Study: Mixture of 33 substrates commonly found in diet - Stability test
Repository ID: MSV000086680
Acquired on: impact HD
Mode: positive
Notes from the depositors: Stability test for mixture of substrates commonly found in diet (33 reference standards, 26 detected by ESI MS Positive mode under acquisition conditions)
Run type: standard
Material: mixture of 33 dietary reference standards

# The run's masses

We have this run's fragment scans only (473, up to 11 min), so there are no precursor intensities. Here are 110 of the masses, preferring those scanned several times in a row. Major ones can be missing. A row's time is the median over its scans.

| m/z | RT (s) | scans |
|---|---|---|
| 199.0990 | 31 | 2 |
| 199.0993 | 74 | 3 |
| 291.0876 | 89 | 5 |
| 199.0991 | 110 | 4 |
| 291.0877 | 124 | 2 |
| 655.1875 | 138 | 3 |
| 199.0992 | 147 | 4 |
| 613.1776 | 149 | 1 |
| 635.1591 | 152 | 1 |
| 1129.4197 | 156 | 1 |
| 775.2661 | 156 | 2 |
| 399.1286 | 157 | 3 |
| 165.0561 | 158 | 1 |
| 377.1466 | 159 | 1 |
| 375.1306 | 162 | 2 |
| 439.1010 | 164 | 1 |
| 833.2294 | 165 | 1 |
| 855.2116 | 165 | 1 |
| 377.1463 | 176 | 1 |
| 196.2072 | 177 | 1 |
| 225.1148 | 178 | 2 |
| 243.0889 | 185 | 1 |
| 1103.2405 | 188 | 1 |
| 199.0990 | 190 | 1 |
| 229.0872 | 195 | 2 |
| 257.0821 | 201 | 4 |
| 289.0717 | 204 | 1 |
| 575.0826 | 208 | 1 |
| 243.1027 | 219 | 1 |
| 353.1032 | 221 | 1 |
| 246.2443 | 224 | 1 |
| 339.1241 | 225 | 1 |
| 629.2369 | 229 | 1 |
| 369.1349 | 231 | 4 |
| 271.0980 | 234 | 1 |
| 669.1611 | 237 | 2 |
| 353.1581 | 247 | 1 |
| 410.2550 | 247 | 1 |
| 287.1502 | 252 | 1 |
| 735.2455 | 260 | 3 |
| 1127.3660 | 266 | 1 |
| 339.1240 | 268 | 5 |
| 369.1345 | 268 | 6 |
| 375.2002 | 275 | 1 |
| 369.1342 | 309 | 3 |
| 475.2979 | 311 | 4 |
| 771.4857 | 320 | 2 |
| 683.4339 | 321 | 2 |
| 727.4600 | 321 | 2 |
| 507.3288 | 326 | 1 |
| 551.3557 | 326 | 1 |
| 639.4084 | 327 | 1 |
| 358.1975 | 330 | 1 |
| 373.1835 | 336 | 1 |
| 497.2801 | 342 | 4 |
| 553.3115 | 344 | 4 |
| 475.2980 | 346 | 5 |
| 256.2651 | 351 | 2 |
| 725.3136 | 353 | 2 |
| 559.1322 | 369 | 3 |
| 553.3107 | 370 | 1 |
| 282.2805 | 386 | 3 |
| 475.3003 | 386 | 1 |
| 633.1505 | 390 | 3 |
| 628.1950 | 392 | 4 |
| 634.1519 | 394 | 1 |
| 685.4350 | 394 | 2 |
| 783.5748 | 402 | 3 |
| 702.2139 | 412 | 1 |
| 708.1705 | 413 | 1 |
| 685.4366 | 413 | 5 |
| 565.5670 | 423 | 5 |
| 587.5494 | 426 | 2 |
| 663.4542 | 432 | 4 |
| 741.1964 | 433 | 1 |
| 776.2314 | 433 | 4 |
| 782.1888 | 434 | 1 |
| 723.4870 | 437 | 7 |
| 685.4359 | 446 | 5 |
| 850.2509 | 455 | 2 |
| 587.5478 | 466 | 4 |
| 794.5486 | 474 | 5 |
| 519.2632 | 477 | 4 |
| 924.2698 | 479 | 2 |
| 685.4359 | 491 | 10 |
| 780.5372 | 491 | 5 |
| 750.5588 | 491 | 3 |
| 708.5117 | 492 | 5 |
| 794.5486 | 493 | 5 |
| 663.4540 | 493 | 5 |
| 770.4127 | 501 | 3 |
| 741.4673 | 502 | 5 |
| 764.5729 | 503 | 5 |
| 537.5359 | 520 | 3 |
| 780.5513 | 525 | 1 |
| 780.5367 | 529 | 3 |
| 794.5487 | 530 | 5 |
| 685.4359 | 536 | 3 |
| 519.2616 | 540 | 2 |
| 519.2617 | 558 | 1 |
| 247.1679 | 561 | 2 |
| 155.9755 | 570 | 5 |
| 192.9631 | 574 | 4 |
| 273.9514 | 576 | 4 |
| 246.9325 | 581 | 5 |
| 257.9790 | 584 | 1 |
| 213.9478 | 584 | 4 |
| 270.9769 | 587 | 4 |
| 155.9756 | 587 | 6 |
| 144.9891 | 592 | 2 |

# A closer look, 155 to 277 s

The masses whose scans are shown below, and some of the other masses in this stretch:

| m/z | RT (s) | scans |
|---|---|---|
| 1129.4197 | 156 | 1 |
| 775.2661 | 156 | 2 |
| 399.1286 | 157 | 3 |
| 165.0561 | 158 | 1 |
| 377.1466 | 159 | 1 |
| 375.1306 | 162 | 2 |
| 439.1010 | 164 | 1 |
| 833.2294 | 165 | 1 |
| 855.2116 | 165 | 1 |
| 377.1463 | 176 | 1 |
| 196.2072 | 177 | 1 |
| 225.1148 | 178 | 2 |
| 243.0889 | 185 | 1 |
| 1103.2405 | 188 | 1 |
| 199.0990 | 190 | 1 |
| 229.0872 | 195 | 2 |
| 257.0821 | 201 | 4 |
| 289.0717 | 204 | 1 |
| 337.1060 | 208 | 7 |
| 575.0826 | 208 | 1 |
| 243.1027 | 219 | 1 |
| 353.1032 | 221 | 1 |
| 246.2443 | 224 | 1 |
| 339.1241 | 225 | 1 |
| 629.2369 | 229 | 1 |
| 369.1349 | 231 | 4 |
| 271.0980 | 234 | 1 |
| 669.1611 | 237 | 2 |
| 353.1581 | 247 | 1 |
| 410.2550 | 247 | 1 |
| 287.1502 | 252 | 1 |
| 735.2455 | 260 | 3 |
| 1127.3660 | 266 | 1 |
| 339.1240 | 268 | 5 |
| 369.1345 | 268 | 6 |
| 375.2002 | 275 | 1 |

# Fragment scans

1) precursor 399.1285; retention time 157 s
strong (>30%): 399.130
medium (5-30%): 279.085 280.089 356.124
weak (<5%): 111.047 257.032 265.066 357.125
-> Likely Riboflavin, Cc1cc2nc3c(=O)[nH]c(=O)nc-3n(CC(O)C(O)C(O)CO)c2cc1C (C17H20N4O6, [M+Na]+). (p = 0.71).
Peaks:
399.130 = precursor
356.124 = C16H19N3NaO5+ (HNCO lost)
279.085 = C12H16NaO6+
Possible structures for C17H20N4O6 [M+Na]+ (probability):
Riboflavin, Cc1cc2nc3c(=O)[nH]c(=O)nc-3n(CC(O)C(O)C(O)CO)c2cc1C 71%
Cc1cc2nc(-c3nnco3)c(=O)n(CC(O)C(O)C(O)CO)c2cc1C 7%
Cc1cc(CC(O)C(O)C(O)CO)c2nc3[nH]c(=O)[nH]c(=O)c3nc2c1C 5%
other 17%

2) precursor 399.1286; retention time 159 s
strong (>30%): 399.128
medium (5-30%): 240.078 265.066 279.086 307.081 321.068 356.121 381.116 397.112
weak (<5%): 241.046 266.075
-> Tentatively Riboflavin, Cc1cc2nc3c(=O)[nH]c(=O)nc-3n(CC(O)C(O)C(O)CO)c2cc1C (C17H20N4O6, [M+Na]+).

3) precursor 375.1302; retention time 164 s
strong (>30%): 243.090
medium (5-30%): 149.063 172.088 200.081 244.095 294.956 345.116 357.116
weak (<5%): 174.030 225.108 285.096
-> Likely formula C17H18N4O6 ([M+H]+, ion C17H19N4O6+). A better scan would help confirm this. (p = 0.85).
Peaks:
243.090 = C12H11N4O2+
172.088 = C10H10N3+
Possible structures for C17H18N4O6 [M+H]+ (probability):
Cc1cc2nc3c(=O)[nH]c(=O)nc-3n(CC(O)C(O)C(=O)CO)c2cc1C 22%
Cc1cc2nc3c(=O)[nH]c(=O)nc-3n(CC3OC(O)C(O)C3O)c2cc1C 5%
other 73%

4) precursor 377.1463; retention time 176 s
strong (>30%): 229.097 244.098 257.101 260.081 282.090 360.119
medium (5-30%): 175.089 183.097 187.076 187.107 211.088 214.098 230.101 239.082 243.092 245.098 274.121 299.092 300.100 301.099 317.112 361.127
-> Likely Riboflavin, Cc1cc2nc3c(=O)[nH]c(=O)nc-3n(CC(O)C(O)C(O)CO)c2cc1C (C17H20N4O6, [M+H]+). (p = 0.79). Likely class: Pteridines and derivatives.
Peaks:
360.119 = C17H18N3O6+ (NH3 lost)
300.100 = C15H14N3O4+ (C2H7NO2 lost)
282.090 = C15H12N3O3+
274.121 = C14H16N3O3+
260.081 = C13H12N2O4+•
257.101 = C10H15N3O5+•
245.098 = C16H11N3+•
244.098 = C14H14NO3+
243.092 = C14H13NO3+•
229.097 = C10H15NO5+•
214.098 = C12H12N3O+
211.088 = C13H11N2O+
187.076 = C12H11O2+
175.089 = C10H11N2O+
Possible structures for C17H20N4O6 [M+H]+ (probability):
Riboflavin, Cc1cc2nc3c(=O)[nH]c(=O)nc-3n(CC(O)C(O)C(O)CO)c2cc1C 79%
other 21%

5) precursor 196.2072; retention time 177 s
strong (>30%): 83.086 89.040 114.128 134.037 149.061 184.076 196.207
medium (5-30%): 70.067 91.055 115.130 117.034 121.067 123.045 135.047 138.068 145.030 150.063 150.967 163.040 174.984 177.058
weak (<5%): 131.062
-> Low-mass fragments fit 114.128 C7H16N+, 83.086 C6H11+.

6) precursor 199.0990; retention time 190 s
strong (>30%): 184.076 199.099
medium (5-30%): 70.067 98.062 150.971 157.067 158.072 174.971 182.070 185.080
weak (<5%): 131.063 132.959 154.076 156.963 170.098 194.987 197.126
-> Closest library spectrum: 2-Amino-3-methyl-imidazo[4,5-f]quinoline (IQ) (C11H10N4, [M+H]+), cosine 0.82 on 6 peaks; too weak to name it. Tentative formulas, best first: C11H11N4+, score 0.81. If right, neutral C11H10N4, [M+H]+.

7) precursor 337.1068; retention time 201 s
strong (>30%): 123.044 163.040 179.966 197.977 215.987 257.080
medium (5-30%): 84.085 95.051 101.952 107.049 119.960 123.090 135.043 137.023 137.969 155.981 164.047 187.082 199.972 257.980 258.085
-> Best ion formula, uncertain: C20H17O5+. This spectrum alone may not be enough to confirm it. Much of the strong signal is not assigned to this ion.

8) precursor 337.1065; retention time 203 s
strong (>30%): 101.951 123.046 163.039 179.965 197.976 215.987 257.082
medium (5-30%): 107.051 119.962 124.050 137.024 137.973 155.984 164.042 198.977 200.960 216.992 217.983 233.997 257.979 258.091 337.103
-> Low-mass fragments fit 123.046 C7H7O2+, 107.051 C7H7O+.

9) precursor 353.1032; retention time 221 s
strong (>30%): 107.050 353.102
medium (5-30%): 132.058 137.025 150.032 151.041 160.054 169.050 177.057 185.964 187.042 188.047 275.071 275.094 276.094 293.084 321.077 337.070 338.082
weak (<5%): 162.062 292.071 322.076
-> Best ion formula, uncertain: C20H17O6+. (p = 0.52).
Peaks:
353.102 = precursor
338.082 = C19H14O6+•
321.077 = C19H13O5+ (CH4O lost)
293.084 = C18H13O4+ (C2H4O2 lost)
275.071 = C18H11O3+ (C2H6O3 lost)
187.042 = C11H7O3+
177.057 = C10H9O3+
169.050 = C8H9O4+
160.054 = C10H8O2+•
151.041 = C8H7O3+
150.032 = C8H6O3+•
137.025 = C7H5O3+
132.058 = C9H8O+•
107.050 = C7H7O+

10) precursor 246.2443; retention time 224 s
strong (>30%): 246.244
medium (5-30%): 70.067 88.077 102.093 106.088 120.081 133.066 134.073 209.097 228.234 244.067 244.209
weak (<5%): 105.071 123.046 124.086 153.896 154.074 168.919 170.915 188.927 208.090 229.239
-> Ion formula C14H32NO2+; adduct and structure open.

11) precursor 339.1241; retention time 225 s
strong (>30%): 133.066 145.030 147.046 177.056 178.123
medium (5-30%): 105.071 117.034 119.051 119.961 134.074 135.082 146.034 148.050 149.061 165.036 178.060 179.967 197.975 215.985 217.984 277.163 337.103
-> Tentative formulas, best first: C12H23N2O7S+, score 0.12. Low-mass fragments fit 105.071 C8H9+.

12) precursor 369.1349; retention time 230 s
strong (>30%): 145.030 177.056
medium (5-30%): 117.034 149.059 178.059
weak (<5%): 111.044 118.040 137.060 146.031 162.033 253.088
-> Likely curcumin, COc1cc(C=CC(=O)CC(=O)C=Cc2ccc(O)c(OC)c2)ccc1O (C21H20O6, [M+H]+). (p = 0.86).
Peaks:
253.088 = C16H13O3+
177.056 = C10H9O3+ feruloyl acylium
145.030 = C9H5O2+
117.034 = C8H5O+
Possible structures for C21H20O6 [M+H]+ (probability):
curcumin, COc1cc(C=CC(=O)CC(=O)C=Cc2ccc(O)c(OC)c2)ccc1O 86%
other 14%

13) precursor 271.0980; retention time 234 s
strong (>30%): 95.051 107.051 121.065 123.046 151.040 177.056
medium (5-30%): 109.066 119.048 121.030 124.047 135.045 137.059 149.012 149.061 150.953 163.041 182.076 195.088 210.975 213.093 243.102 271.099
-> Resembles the [M+H]+ spectrum of Dihydrodaidzein (O=C1c2ccc(O)cc2OCC1c1ccc(O)cc1, m/z 257.0808); the precursor differs by +CH2. Formula C16H14O4, [M+H]+. The link is tentative.
Peaks:
271.099 = precursor
243.102 = C15H15O3+ (CO lost)
213.093 = C14H13O2+ (C2H2O2 lost)
177.056 = C10H9O3+ (C6H6O lost)
163.041 = C9H7O3+
151.040 = C8H7O3+
149.061 = C9H9O2+
135.045 = C8H7O2+
123.046 = C7H7O2+
121.065 = C8H9O+
121.030 = C7H5O2+
109.066 = C7H9O+
107.051 = C7H7O+
95.051 = C6H7O+

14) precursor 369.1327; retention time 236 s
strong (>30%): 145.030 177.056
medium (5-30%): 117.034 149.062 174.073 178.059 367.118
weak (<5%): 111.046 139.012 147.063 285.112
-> Likely curcumin, COc1cc(C=CC(=O)CC(=O)C=Cc2ccc(O)c(OC)c2)ccc1O (C21H20O6, [M+H]+). (p = 0.84). Likely class: Diarylheptanoids.
Peaks:
285.112 = C17H17O4+ (C4H4O2 lost)
177.056 = C10H9O3+ feruloyl acylium
149.062 = C9H9O2+
145.030 = C9H5O2+
117.034 = C8H5O+
111.046 = C6H7O2+
Possible structures for C21H20O6 [M+H]+ (probability):
curcumin, COc1cc(C=CC(=O)CC(=O)C=Cc2ccc(O)c(OC)c2)ccc1O 84%
other 16%

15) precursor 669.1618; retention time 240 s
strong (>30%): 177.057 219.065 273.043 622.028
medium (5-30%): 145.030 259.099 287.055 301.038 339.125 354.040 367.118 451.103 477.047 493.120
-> Tentative formulas, best first: C29H34O16P+, score 0.58; C36H29O13+, score 0.15. If right, neutral C29H33O16P, [M+H]+. Assuming C29H34O16P+: fragments: 477.047 C17H18O14P+, 301.038 C15H9O7+, 273.043 C14H9O6+, 259.099 C15H15O4+, 177.057 C10H9O3+, 145.030 C9H5O2+.

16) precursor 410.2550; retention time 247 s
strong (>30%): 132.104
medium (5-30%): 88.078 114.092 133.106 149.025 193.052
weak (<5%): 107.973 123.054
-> Tentative formulas, best first: C22H36NO6+, score 0.50.

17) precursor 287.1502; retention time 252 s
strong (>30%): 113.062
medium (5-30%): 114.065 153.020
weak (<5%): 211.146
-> Tentatively C=C(C)C(=O)OCCOCCOCCOC(=O)C(=C)C (C14H22O6, [M+H]+). (p = 0.57).
Peaks:
153.020 = C7H5O4+
113.062 = C6H9O2+
Possible structures for C14H22O6 [M+H]+ (probability):
C=C(C)C(=O)OCCOCCOCCOC(=O)C(=C)C 57%
other 43%

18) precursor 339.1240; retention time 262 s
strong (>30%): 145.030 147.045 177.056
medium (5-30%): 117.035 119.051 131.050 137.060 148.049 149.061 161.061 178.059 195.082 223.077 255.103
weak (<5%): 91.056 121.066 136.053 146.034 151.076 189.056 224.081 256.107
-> Neutral formula C20H18O5 ([M+H]+); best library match Demethoxycurcumin, SMILES COc1cc(C=CC(=O)CC(=O)C=Cc2ccc(O)cc2)ccc1O.
Peaks:
255.103 = C16H15O3+ (C4H4O2 lost)
223.077 = C15H11O2+
195.082 = C14H11O+
189.056 = C11H9O3+
177.056 = C10H9O3+ feruloyl acylium
161.061 = C10H9O2+
151.076 = C9H11O2+
149.061 = C9H9O2+
147.045 = C9H7O2+ coumaroyl acylium
145.030 = C9H5O2+
137.060 = C8H9O2+
131.050 = C9H7O+
121.066 = C8H9O+

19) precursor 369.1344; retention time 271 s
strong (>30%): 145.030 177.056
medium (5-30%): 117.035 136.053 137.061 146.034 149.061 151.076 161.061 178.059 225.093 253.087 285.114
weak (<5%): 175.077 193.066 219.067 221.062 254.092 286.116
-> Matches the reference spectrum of curcumin. Formula C21H20O6, ion [M+H]+, structure O(C)c1cc(C=CC(=O)CC(=O)C=Cc2ccc(O)c(OC)c2)ccc1O. Ambiguous: COc1cc(C=CC(=O)C=C(O)C=Cc2ccc(O)c(OC)c2)ccc1O fits too.
Peaks:
285.114 = C17H17O4+ (C4H4O2 lost)
253.087 = C16H13O3+
225.093 = C15H13O2+
221.062 = C15H9O2+
219.067 = C12H11O4+
193.066 = C14H9O+
177.056 = C10H9O3+
175.077 = C11H11O2+
161.061 = C10H9O2+
151.076 = C9H11O2+
149.061 = C9H9O2+
145.030 = C9H5O2+
137.061 = C8H9O2+
117.035 = C8H5O+

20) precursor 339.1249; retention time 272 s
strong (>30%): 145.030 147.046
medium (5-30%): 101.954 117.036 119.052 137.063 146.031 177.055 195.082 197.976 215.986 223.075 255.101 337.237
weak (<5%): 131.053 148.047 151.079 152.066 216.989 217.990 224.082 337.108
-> [M+H]+ of C20H18O5: Demethoxycurcumin, COc1cc(C=CC(=O)CC(=O)C=Cc2ccc(O)cc2)ccc1O. A better scan would help confirm this. (p = 0.91).
Peaks:
195.082 = C14H11O+
177.055 = C10H9O3+ feruloyl acylium
147.046 = C9H7O2+ coumaroyl acylium
145.030 = C9H5O2+
Possible structures for C20H18O5 [M+H]+ (probability):
Demethoxycurcumin, COc1cc(C=CC(=O)CC(=O)C=Cc2ccc(O)cc2)ccc1O 91%
other 9%

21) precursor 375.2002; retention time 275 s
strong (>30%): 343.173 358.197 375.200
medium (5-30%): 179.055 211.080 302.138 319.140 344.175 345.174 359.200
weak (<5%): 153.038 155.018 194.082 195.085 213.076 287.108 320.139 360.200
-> Best ion formula, uncertain: C22H31O3S+. (p = 0.67).
Peaks:
375.200 = precursor
358.197 = C22H30O2S+•
343.173 = C21H27O2S+ (CH4O lost)
319.140 = C18H23O3S+ (C4H8 lost)
211.080 = C11H15O2S+
195.085 = C11H15OS+
179.055 = C10H11OS+
155.018 = C7H7O2S+
Possible structures for C22H30O3S [M+H]+ (probability):
Cc1cc(S(=O)c2cc(C)c(O)c(C(C)(C)C)c2)cc(C(C)(C)C)c1O 24%
Cc1cc(O)c(C(C)(C)C)cc1S(=O)c1cc(C(C)(C)C)c(O)cc1C 23%
Cc1cc(O)cc(C(C)(C)C)c1S(=O)c1c(C)cc(O)cc1C(C)(C)C 4%
other 49%

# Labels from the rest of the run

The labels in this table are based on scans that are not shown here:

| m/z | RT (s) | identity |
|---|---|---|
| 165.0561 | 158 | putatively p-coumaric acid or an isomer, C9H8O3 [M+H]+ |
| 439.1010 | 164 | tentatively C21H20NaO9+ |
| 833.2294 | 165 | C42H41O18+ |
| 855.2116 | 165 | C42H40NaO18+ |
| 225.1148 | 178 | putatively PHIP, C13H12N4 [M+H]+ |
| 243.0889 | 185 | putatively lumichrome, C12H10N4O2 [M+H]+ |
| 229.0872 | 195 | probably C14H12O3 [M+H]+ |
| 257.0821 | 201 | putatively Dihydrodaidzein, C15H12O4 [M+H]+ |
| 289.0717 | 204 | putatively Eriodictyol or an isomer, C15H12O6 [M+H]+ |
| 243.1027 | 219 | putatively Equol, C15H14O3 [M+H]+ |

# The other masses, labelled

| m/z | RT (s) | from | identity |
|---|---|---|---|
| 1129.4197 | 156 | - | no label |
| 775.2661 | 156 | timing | probably [2M+Na]+ of the molecule that gives 399.1286 (likely Riboflavin) |
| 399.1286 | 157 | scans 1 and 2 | likely Riboflavin, C17H20N4O6 [M+Na]+ |
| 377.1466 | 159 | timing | probably [M+H]+ of the molecule that gives 399.1286 (likely Riboflavin) |
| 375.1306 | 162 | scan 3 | probably C17H18N4O6 [M+H]+ |
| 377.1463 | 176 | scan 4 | likely Riboflavin, C17H20N4O6 [M+H]+ |
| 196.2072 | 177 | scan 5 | no label |
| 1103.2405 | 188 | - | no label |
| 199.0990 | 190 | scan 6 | no label |
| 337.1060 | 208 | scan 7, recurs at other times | tentatively C20H17O5+ (the spectrum may be mixed) (perhaps background, or a peak's tail) |
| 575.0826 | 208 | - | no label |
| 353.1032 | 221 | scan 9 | tentatively C20H17O6+ |
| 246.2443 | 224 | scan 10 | probably C14H32NO2+ |
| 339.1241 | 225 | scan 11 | no label |
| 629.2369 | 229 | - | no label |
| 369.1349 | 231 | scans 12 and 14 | likely curcumin, C21H20O6 [M+H]+ |
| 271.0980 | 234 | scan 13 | probably C16H14O4 [M+H]+ |
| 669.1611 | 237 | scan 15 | no label |
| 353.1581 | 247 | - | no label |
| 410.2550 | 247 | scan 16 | no label |
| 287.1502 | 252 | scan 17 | tentatively C=C(C)C(=O)OCCOCCOCCOC(=O)C(=C)C, C14H22O6 [M+H]+, usually a lab contaminant |
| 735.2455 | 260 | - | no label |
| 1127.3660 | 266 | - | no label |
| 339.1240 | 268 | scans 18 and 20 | putatively Demethoxycurcumin, C20H18O5 [M+H]+ |
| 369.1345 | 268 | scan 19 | putatively curcumin or an isomer, C21H20O6 [M+H]+ |
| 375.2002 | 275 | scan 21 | tentatively C22H31O3S+ |

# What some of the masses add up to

- At 157 s, 3 masses probably come from one molecule, likely Riboflavin (C17H20N4O6): 399.1286 [M+Na]+, 377.1466 [M+H]+ and 775.2661 [2M+Na]+.